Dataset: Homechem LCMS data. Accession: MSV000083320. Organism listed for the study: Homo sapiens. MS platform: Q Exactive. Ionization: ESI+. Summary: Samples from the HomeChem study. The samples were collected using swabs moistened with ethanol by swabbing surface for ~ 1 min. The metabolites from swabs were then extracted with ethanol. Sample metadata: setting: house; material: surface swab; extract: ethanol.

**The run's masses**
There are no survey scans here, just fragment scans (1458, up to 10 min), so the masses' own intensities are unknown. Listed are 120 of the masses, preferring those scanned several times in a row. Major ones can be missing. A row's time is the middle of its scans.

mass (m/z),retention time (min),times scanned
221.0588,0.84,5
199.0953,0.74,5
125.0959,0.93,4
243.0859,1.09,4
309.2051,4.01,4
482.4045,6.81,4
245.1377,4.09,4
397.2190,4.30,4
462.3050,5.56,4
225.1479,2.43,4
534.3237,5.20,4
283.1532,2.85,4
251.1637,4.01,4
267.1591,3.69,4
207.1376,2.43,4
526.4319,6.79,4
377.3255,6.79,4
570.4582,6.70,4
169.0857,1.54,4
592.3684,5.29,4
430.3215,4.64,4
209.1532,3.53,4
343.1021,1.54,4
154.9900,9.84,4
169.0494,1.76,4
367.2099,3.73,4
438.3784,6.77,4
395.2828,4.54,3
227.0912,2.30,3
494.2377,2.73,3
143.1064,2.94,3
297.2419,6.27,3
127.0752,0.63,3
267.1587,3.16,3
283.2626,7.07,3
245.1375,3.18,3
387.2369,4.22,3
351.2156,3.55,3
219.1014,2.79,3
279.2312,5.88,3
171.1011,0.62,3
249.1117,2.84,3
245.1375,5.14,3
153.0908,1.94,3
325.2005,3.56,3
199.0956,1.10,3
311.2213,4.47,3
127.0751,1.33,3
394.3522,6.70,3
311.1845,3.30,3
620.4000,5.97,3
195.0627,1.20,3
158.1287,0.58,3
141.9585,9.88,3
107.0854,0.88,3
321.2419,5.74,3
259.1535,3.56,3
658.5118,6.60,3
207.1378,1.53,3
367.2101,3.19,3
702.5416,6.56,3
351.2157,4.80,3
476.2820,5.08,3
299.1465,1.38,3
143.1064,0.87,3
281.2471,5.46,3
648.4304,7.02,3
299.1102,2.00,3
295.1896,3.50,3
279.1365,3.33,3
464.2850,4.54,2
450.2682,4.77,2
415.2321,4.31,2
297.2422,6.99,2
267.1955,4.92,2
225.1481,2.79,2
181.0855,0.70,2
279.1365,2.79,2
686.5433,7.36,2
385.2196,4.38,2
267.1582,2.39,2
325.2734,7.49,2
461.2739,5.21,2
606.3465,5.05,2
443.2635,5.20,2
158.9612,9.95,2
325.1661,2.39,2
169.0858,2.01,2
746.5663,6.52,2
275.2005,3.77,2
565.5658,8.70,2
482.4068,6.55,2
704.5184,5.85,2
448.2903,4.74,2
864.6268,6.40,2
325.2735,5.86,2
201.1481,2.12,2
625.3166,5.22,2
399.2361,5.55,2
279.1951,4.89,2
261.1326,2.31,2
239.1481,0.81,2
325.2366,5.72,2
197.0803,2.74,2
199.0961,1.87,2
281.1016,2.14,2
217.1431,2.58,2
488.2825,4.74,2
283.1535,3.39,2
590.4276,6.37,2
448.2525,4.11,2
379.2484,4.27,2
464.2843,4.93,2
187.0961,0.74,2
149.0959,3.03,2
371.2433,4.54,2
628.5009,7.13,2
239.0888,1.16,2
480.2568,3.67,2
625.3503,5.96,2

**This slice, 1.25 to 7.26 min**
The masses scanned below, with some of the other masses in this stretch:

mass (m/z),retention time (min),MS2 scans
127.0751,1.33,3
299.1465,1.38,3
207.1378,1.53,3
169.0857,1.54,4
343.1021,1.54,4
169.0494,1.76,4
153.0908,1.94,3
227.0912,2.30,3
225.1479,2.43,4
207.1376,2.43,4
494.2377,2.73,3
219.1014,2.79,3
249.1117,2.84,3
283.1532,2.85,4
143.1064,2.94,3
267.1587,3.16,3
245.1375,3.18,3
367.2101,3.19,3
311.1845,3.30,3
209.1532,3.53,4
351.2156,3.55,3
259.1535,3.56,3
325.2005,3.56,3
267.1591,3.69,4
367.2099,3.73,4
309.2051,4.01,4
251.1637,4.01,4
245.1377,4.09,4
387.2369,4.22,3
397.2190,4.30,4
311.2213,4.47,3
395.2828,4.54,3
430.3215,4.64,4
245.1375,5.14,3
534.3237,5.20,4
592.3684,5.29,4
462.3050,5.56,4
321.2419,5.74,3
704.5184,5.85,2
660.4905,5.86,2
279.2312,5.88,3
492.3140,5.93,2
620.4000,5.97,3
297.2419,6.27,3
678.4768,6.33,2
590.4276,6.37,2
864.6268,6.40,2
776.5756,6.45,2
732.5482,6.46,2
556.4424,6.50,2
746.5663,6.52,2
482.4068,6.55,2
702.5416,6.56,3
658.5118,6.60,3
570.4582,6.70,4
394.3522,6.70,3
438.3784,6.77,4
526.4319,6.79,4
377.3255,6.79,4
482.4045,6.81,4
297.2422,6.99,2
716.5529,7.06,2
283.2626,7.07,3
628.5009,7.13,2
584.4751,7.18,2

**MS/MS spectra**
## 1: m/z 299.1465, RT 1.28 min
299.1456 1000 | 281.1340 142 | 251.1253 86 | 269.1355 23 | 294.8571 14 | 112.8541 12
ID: The ion is C13H24NaO6+. This scan alone may not settle the call.

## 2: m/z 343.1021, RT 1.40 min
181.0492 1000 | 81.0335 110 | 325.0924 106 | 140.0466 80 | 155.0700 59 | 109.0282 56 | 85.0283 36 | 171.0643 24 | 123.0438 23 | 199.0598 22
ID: Tentatively COc1cc(C(=O)OCC2OC(O)C(O)C(O)C2O)cc(OC)c1O or a related isomer (C15H20O10, [M+H-H2O]+). Class: Tannins.
Assigned peaks:
- 325.0924 = C15H17O8+ loss of H2O
- 181.0492 = C9H9O4+ loss of C6H10O5
- 155.0700 = C8H11O3+ loss of C7H8O6
- 109.0282 = C6H5O2+
- 81.0335 = C5H5O+

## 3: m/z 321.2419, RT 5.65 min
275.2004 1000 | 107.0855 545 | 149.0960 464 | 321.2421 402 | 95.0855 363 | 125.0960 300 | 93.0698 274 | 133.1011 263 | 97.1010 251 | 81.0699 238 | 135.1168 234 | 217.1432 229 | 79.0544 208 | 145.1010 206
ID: Tentatively the lipid FA 18:4;O ethyl ester (C20H32O3, [M+H]+).
Assigned peaks:
- 321.2421 = C20H33O3+ precursor
- 275.2004 = C18H27O2+ loss of C2H6O
- 149.0960 = C10H13O+ loss of C10H20O2
- 145.1010 = C11H13+ loss of C9H20O3
- 135.1168 = C10H15+ loss of C10H18O3
- 133.1011 = C10H13+ loss of C10H20O3
- 107.0855 = C8H11+
- 97.1010 = C7H13+
- 95.0855 = C7H11+
- 93.0698 = C7H9+
- 81.0699 = C6H9+
- 79.0544 = C6H7+

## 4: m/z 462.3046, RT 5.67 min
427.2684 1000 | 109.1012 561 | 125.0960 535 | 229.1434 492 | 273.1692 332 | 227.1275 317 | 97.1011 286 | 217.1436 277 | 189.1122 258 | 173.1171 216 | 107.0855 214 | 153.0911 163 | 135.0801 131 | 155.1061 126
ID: C23H44NO8+; most likely C23H40O8 as [M+NH4]+. No structure assigned.
Assigned peaks:
- 427.2684 = C23H39O7+ loss of H2O + NH3
- 273.1692 = C14H25O5+ loss of C9H19NO3
- 229.1434 = C12H21O4+
- 227.1275 = C12H19O4+
- 217.1436 = C11H21O4+
- 189.1122 = C9H17O4+
- 173.1171 = C9H17O3+
- 155.1061 = C9H15O2+
- 153.0911 = C9H13O2+
- 109.1012 = C8H13+
- 107.0855 = C8H11+
- 97.1011 = C7H13+

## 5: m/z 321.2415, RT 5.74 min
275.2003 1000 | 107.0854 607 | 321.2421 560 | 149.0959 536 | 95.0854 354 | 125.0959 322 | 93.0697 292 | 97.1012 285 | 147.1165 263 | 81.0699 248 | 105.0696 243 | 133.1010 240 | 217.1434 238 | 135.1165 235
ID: Tentatively the lipid FA 18:4;O ethyl ester (C20H32O3, [M+H]+).
Assigned peaks:
- 321.2421 = C20H33O3+ precursor
- 275.2003 = C18H27O2+ loss of C2H6O
- 149.0959 = C10H13O+ loss of C10H20O2
- 147.1165 = C11H15+ loss of C9H18O3
- 135.1165 = C10H15+ loss of C10H18O3
- 133.1010 = C10H13+ loss of C10H20O3
- 107.0854 = C8H11+
- 105.0696 = C8H9+
- 97.1012 = C7H13+
- 95.0854 = C7H11+
- 93.0697 = C7H9+
- 81.0699 = C6H9+

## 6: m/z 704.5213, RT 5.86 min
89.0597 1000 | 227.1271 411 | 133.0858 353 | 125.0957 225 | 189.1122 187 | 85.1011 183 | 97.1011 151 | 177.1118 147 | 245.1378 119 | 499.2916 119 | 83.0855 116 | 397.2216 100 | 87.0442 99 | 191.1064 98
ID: Best ion formula, uncertain: C38H75NO8P+. The call may need more than this one scan.
Assigned peaks:
- 245.1378 = C12H21O5+
- 227.1271 = C12H19O4+
- 191.1064 = C12H15O2+
- 189.1122 = C9H17O4+
- 97.1011 = C7H13+
- 87.0442 = C4H7O2+
- 85.1011 = C6H13+
- 83.0855 = C6H11+

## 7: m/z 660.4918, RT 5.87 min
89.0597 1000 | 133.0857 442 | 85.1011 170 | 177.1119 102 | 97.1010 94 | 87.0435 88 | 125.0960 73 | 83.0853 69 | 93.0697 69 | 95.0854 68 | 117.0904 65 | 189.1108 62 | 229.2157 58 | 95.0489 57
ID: Tentatively CCCCCCCCCCOCCOCCOCCOCCOCCOCCOCCOCCOCCOCCOCCO or a related isomer (C32H66O12, [M+NH4]+). Class: Organooxygen compounds.
Assigned peaks:
- 229.2157 = C14H29O2+
- 177.1119 = C8H17O4+
- 133.0857 = C6H13O3+
- 117.0904 = C6H13O2+
- 97.1010 = C7H13+
- 95.0854 = C7H11+
- 95.0489 = C6H7O+
- 93.0697 = C7H9+
- 89.0597 = C4H9O2+
- 87.0435 = C4H7O2+
- 85.1011 = C6H13+
- 83.0853 = C6H11+

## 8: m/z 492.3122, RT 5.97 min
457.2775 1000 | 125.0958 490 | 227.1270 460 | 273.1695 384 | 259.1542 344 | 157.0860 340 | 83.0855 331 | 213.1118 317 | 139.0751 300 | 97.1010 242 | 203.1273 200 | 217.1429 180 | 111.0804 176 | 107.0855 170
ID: Fragments with one fitting formula: 157.0860 C8H13O3+, 111.0804 C7H11O+, 107.0855 C8H11+, 97.1010 C7H13+, 83.0855 C6H11+. Formula candidates: C28H46NO4S+ 0.18.

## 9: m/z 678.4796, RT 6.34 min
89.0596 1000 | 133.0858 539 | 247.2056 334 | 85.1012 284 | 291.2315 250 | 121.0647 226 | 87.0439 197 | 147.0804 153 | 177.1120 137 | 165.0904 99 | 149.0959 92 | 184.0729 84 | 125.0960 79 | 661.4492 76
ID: Tentatively CCCCCCCCCc1ccc(OCCOCCOCCOCCOCCOCCOCCOCCOCCOCCO)cc1 or a related isomer (C35H64O11, [M+NH4]+).
Assigned peaks:
- 661.4492 = C35H65O11+ loss of NH3
- 291.2315 = C19H31O2+
- 247.2056 = C17H27O+
- 177.1120 = C8H17O4+
- 165.0904 = C10H13O2+
- 149.0959 = C10H13O+
- 147.0804 = C10H11O+
- 133.0858 = C6H13O3+
- 121.0647 = C8H9O+
- 89.0596 = C4H9O2+
- 87.0439 = C4H7O2+
- 85.1012 = C6H13+
Structure candidates for C35H64O11 [M+NH4]+, most likely first:
- CCCCCCCCCc1ccc(OCCOCCOCCOCCOCCOCCOCCOCCOCCOCCO)cc1 0.17
- CCCCCCC(C)(C)c1ccc(OCCOCCOCCOCCOCCOCCOCCOCCOCCOCCO)cc1 0.14
- CC(C)CC(C)CC(C)c1ccc(OCCOCCOCCOCCOCCOCCOCCOCCOCCOCCO)cc1 0.06
- other 0.63

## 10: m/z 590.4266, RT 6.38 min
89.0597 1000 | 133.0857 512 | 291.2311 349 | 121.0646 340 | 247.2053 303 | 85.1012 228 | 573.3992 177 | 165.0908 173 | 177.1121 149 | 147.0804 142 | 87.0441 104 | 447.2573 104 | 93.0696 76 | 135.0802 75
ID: Tentatively CCCCCCCCCc1ccc(OCCOCCOCCOCCOCCOCCOCCOCCO)cc1 or a related isomer (C31H56O9, [M+NH4]+). Class: Phenol ethers.
Assigned peaks:
- 573.3992 = C31H57O9+ loss of NH3
- 447.2573 = C22H39O9+ loss of C9H21N
- 291.2311 = C19H31O2+
- 247.2053 = C17H27O+
- 165.0908 = C10H13O2+
- 147.0804 = C10H11O+
- 121.0646 = C8H9O+
- 93.0696 = C7H9+
- 87.0441 = C4H7O2+
- 85.1012 = C6H13+
Structure candidates for C31H56O9 [M+NH4]+, most likely first:
- CCCCCCCCCc1ccc(OCCOCCOCCOCCOCCOCCOCCOCCO)cc1 0.30
- CCCCCCC(C)(C)c1ccc(OCCOCCOCCOCCOCCOCCOCCOCCO)cc1 0.20
- other 0.50

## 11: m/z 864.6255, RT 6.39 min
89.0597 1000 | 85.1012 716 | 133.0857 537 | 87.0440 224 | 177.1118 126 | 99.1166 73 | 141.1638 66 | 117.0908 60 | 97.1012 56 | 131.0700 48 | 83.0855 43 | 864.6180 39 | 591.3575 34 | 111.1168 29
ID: C42H90NO16+; most likely C42H86O16 as [M+NH4]+. No structure assigned. Class: Organooxygen compounds. This scan alone may not settle the call.
Assigned peaks:
- 864.6180 = C42H90NO16+ precursor
- 177.1118 = C8H17O4+
- 141.1638 = C10H21+
- 133.0857 = C6H13O3+
- 131.0700 = C6H11O3+
- 117.0908 = C6H13O2+
- 99.1166 = C7H15+
- 97.1012 = C7H13+
- 89.0597 = C4H9O2+
- 87.0440 = C4H7O2+
- 85.1012 = C6H13+
- 83.0855 = C6H11+

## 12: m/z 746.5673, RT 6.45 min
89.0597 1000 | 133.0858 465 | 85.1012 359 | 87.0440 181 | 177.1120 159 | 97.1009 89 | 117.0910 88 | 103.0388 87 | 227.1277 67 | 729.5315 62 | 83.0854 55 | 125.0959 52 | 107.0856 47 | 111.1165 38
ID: Fragments with one fitting formula: 133.0858 C6H13O3+, 117.0910 C6H13O2+, 103.0388 C4H7O3+, 97.1009 C7H13+, 89.0597 C4H9O2+, 87.0440 C4H7O2+, 85.1012 C6H13+, 83.0854 C6H11+.

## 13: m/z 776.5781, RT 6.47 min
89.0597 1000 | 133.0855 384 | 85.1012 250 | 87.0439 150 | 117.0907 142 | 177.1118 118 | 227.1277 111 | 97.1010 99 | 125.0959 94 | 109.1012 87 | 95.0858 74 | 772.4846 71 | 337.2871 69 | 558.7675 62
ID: Fragments with one fitting formula: 133.0855 C6H13O3+, 117.0907 C6H13O2+, 109.1012 C8H13+, 97.1010 C7H13+, 95.0858 C7H11+, 89.0597 C4H9O2+, 87.0439 C4H7O2+, 85.1012 C6H13+.

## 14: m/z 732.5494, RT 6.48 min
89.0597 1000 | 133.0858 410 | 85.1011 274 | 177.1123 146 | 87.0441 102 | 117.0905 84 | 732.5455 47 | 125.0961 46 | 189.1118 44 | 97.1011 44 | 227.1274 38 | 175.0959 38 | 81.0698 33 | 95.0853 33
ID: Tentatively CCCCCCCCCCCCOCCOCCOCCOCCOCCOCCOCCOCCOCCOCCOCCOCCO or a related isomer (C36H74O13, [M+NH4]+). Class: Organooxygen compounds.
Assigned peaks:
- 732.5455 = C36H78NO13+ precursor
- 189.1118 = C9H17O4+
- 177.1123 = C8H17O4+
- 133.0858 = C6H13O3+
- 117.0905 = C6H13O2+
- 97.1011 = C7H13+
- 89.0597 = C4H9O2+
- 87.0441 = C4H7O2+
- 85.1011 = C6H13+

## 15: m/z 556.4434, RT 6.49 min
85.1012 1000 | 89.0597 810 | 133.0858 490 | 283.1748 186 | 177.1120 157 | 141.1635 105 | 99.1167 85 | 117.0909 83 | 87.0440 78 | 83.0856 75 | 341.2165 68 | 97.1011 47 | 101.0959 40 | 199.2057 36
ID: Tentatively Octaethylene glycol monododecyl ether, CCCCCCCCCCCCOCCOCCOCCOCCOCCOCCOCCOCCO or a related isomer (C28H58O9, [M+NH4]+). Class: Organooxygen compounds.
Assigned peaks:
- 341.2165 = C15H33O8+
- 283.1748 = C12H27O7+
- 177.1120 = C8H17O4+
- 141.1635 = C10H21+
- 133.0858 = C6H13O3+
- 117.0909 = C6H13O2+
- 101.0959 = C6H13O+
- 99.1167 = C7H15+
- 97.1011 = C7H13+
- 89.0597 = C4H9O2+
- 87.0440 = C4H7O2+
- 85.1012 = C6H13+
- 83.0856 = C6H11+

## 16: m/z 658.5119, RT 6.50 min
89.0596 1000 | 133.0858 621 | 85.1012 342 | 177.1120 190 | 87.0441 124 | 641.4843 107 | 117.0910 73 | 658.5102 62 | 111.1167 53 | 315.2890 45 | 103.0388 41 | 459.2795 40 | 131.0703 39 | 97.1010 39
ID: Tentatively C13-Alcohol-10-ethoxylate, CCCCCCCCCCCCCOCCOCCOCCOCCOCCOCCOCCOCCOCCOCCO or a related isomer (C33H68O11, [M+NH4]+).
Assigned peaks:
- 658.5102 = C33H72NO11+ precursor
- 641.4843 = C33H69O11+ loss of NH3
- 315.2890 = C19H39O3+
- 177.1120 = C8H17O4+
- 133.0858 = C6H13O3+
- 117.0910 = C6H13O2+
- 111.1167 = C8H15+
- 103.0388 = C4H7O3+
- 89.0596 = C4H9O2+
- 87.0441 = C4H7O2+
- 85.1012 = C6H13+
Structure candidates for C33H68O11 [M+NH4]+, most likely first:
- C13-Alcohol-10-ethoxylate, CCCCCCCCCCCCCOCCOCCOCCOCCOCCOCCOCCOCCOCCOCCO 0.41
- CC(C)CCCCCCCCCCOCCOCCOCCOCCOCCOCCOCCOCCOCCOCCO 0.05
- other 0.54

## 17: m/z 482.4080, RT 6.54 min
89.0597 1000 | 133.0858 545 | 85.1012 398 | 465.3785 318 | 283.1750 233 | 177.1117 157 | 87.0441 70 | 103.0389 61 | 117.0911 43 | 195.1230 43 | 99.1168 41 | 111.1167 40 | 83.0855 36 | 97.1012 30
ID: Fragments with one fitting formula: 133.0858 C6H13O3+, 103.0389 C4H7O3+, 89.0597 C4H9O2+, 87.0441 C4H7O2+, 85.1012 C6H13+.

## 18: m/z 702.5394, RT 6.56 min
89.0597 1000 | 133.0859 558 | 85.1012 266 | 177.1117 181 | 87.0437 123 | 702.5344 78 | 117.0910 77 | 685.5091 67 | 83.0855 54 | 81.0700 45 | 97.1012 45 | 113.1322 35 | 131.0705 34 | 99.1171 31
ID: Fragments with one fitting formula: 133.0859 C6H13O3+, 117.0910 C6H13O2+, 89.0597 C4H9O2+, 87.0437 C4H7O2+, 85.1012 C6H13+, 83.0855 C6H11+.

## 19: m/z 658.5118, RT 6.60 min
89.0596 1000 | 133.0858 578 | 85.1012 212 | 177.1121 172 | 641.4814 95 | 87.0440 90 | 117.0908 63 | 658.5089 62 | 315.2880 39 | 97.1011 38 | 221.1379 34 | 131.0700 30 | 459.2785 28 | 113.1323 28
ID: Tentatively C13-Alcohol-10-ethoxylate, CCCCCCCCCCCCCOCCOCCOCCOCCOCCOCCOCCOCCOCCOCCO or a related isomer (C33H68O11, [M+NH4]+).
Assigned peaks:
- 658.5089 = C33H72NO11+ precursor
- 641.4814 = C33H69O11+ loss of NH3
- 177.1121 = C8H17O4+
- 133.0858 = C6H13O3+
- 117.0908 = C6H13O2+
- 89.0596 = C4H9O2+
- 87.0440 = C4H7O2+
- 85.1012 = C6H13+
Structure candidates for C33H68O11 [M+NH4]+, most likely first:
- C13-Alcohol-10-ethoxylate, CCCCCCCCCCCCCOCCOCCOCCOCCOCCOCCOCCOCCOCCOCCO 0.41
- CC(C)CCCCCCCCCCOCCOCCOCCOCCOCCOCCOCCOCCOCCOCCO 0.05
- other 0.54

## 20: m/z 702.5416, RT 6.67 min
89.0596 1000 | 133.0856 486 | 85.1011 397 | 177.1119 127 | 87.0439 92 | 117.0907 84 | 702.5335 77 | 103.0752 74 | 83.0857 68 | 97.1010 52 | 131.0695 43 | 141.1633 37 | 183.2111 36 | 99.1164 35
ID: Fragments with one fitting formula: 133.0856 C6H13O3+, 117.0907 C6H13O2+, 103.0752 C5H11O2+, 97.1010 C7H13+, 89.0596 C4H9O2+, 87.0439 C4H7O2+, 85.1011 C6H13+, 83.0857 C6H11+.

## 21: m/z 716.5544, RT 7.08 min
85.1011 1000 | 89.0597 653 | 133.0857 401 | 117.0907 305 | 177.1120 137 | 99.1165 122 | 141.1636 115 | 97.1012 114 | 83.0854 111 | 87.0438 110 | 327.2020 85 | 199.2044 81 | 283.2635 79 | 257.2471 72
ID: C36H78NO12+; most likely C36H74O12 as [M+NH4]+. No structure assigned. Class: Organooxygen compounds.
Assigned peaks:
- 327.2020 = C14H31O8+
- 283.2635 = C18H35O2+
- 257.2471 = C16H33O2+
- 199.2044 = C13H27O+
- 177.1120 = C8H17O4+
- 141.1636 = C10H21+
- 133.0857 = C6H13O3+
- 117.0907 = C6H13O2+
- 99.1165 = C7H15+
- 97.1012 = C7H13+
- 89.0597 = C4H9O2+
- 87.0438 = C4H7O2+
- 85.1011 = C6H13+
- 83.0854 = C6H11+
Structure candidates for C36H74O12 [M+NH4]+, most likely first:
- CCCCCCCCCCOCC(C)OCC(C)OCC(C)OCC(C)OCCOCCOCCOCCOCCOCCOCCO (in silico) 0.18
- other 0.82

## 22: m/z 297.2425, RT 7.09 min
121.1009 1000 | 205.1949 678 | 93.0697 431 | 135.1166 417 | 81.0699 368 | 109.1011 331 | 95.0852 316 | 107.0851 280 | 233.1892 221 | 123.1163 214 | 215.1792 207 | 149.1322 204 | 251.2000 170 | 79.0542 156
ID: C18H33O3+; most likely C18H32O3 as [M+H]+. No structure assigned.
Assigned peaks:
- 251.2000 = C16H27O2+ loss of C2H6O
- 233.1892 = C16H25O+
- 215.1792 = C16H23+
- 205.1949 = C15H25+ loss of C3H8O3
- 149.1322 = C11H17+ loss of C7H16O3
- 135.1166 = C10H15+ loss of C8H18O3
- 123.1163 = C9H15+ loss of C9H18O3
- 121.1009 = C9H13+ loss of C9H20O3
- 109.1011 = C8H13+ loss of C10H20O3
- 107.0851 = C8H11+ loss of C10H22O3
- 95.0852 = C7H11+
- 93.0697 = C7H9+
- 81.0699 = C6H9+
- 79.0542 = C6H7+

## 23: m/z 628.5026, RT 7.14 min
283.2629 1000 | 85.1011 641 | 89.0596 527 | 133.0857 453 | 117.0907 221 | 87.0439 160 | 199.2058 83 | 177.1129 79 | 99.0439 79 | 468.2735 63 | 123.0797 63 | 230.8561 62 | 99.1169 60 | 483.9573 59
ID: Fragments with one fitting formula: 133.0857 C6H13O3+, 117.0907 C6H13O2+, 99.1169 C7H15+, 99.0439 C5H7O2+, 89.0596 C4H9O2+, 87.0439 C4H7O2+, 85.1011 C6H13+.

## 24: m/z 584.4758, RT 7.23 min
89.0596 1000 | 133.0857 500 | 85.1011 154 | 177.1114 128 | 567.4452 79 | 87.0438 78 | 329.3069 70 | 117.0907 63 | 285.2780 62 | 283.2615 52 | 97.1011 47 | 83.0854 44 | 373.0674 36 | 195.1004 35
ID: Fragments with one fitting formula: 133.0857 C6H13O3+, 117.0907 C6H13O2+, 89.0596 C4H9O2+, 87.0438 C4H7O2+, 85.1011 C6H13+.

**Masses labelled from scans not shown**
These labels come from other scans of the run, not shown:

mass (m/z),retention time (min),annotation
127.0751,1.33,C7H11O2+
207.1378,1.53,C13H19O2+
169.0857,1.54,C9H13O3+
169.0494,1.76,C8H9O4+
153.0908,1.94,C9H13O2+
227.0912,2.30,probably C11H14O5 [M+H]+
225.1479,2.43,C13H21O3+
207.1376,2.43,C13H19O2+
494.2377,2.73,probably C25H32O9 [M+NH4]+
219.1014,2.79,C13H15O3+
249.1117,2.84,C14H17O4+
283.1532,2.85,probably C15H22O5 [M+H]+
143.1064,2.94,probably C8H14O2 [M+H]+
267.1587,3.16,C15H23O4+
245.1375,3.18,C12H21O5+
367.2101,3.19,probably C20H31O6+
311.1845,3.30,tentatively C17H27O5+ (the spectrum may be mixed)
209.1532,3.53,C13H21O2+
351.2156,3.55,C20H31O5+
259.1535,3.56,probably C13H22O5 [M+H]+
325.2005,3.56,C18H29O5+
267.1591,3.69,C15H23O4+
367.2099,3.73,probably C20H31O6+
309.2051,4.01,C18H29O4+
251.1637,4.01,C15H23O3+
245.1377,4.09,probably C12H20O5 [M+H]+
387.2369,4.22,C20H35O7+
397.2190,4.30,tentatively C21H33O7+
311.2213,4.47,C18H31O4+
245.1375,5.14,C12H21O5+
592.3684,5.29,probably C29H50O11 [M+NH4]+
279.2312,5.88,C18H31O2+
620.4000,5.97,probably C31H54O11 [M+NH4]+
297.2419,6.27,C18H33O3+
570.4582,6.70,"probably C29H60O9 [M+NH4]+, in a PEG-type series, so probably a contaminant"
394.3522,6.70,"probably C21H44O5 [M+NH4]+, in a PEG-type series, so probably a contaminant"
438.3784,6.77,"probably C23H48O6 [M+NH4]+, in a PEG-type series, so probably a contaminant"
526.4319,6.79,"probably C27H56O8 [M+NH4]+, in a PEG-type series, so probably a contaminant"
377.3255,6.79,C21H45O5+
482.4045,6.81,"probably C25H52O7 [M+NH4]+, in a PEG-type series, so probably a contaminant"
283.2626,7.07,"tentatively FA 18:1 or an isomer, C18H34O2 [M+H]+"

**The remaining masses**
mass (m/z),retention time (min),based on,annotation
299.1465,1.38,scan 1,probably C13H24NaO6+
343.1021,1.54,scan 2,"tentatively COc1cc(C(=O)OCC2OC(O)C(O)C(O)C2O)cc(OC)c1O or an isomer, C15H20O10 [M+H-H2O]+"
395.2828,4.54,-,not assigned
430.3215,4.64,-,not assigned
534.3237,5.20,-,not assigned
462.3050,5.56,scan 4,probably C23H40O8 [M+NH4]+
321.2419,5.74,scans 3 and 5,"tentatively FA 18:4;O ethyl ester, C20H32O3 [M+H]+"
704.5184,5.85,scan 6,"tentatively C38H75NO8P+, in a PEG-type series, so probably a contaminant"
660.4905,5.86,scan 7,"tentatively CCCCCCCCCCOCCOCCOCCOCCOCCOCCOCCOCCOCCOCCOCCO or an isomer, C32H66O12 [M+NH4]+, usually a lab contaminant"
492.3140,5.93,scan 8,not assigned
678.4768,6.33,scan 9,"tentatively CCCCCCCCCc1ccc(OCCOCCOCCOCCOCCOCCOCCOCCOCCOCCO)cc1 or an isomer, C35H64O11 [M+NH4]+, usually a lab contaminant"
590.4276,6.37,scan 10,"tentatively CCCCCCCCCc1ccc(OCCOCCOCCOCCOCCOCCOCCOCCO)cc1 or an isomer, C31H56O9 [M+NH4]+, usually a lab contaminant"
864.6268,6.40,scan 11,"probably C42H86O16 [M+NH4]+, in a PEG-type series, so probably a contaminant"
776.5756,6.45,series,"probably a PEG-type polymer or detergent, one of a series 44.026 Da apart in neutral mass"
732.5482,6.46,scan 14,"tentatively CCCCCCCCCCCCOCCOCCOCCOCCOCCOCCOCCOCCOCCOCCOCCOCCO or an isomer, C36H74O13 [M+NH4]+, usually a lab contaminant"
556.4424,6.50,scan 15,"tentatively Octaethylene glycol monododecyl ether or an isomer, C28H58O9 [M+NH4]+, usually a lab contaminant"
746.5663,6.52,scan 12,not assigned
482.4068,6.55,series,"probably a PEG-type polymer or detergent, one of a series 44.026 Da apart in neutral mass"
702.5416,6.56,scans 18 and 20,not assigned
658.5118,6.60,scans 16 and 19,"tentatively C13-Alcohol-10-ethoxylate or an isomer, C33H68O11 [M+NH4]+, usually a lab contaminant"
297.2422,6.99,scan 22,probably C18H32O3 [M+H]+
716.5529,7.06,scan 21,"probably C36H74O12 [M+NH4]+, in a PEG-type series, so probably a contaminant"
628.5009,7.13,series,"probably a PEG-type polymer or detergent, one of a series 44.026 Da apart in neutral mass"
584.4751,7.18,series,"probably a PEG-type polymer or detergent, one of a series 44.026 Da apart in neutral mass"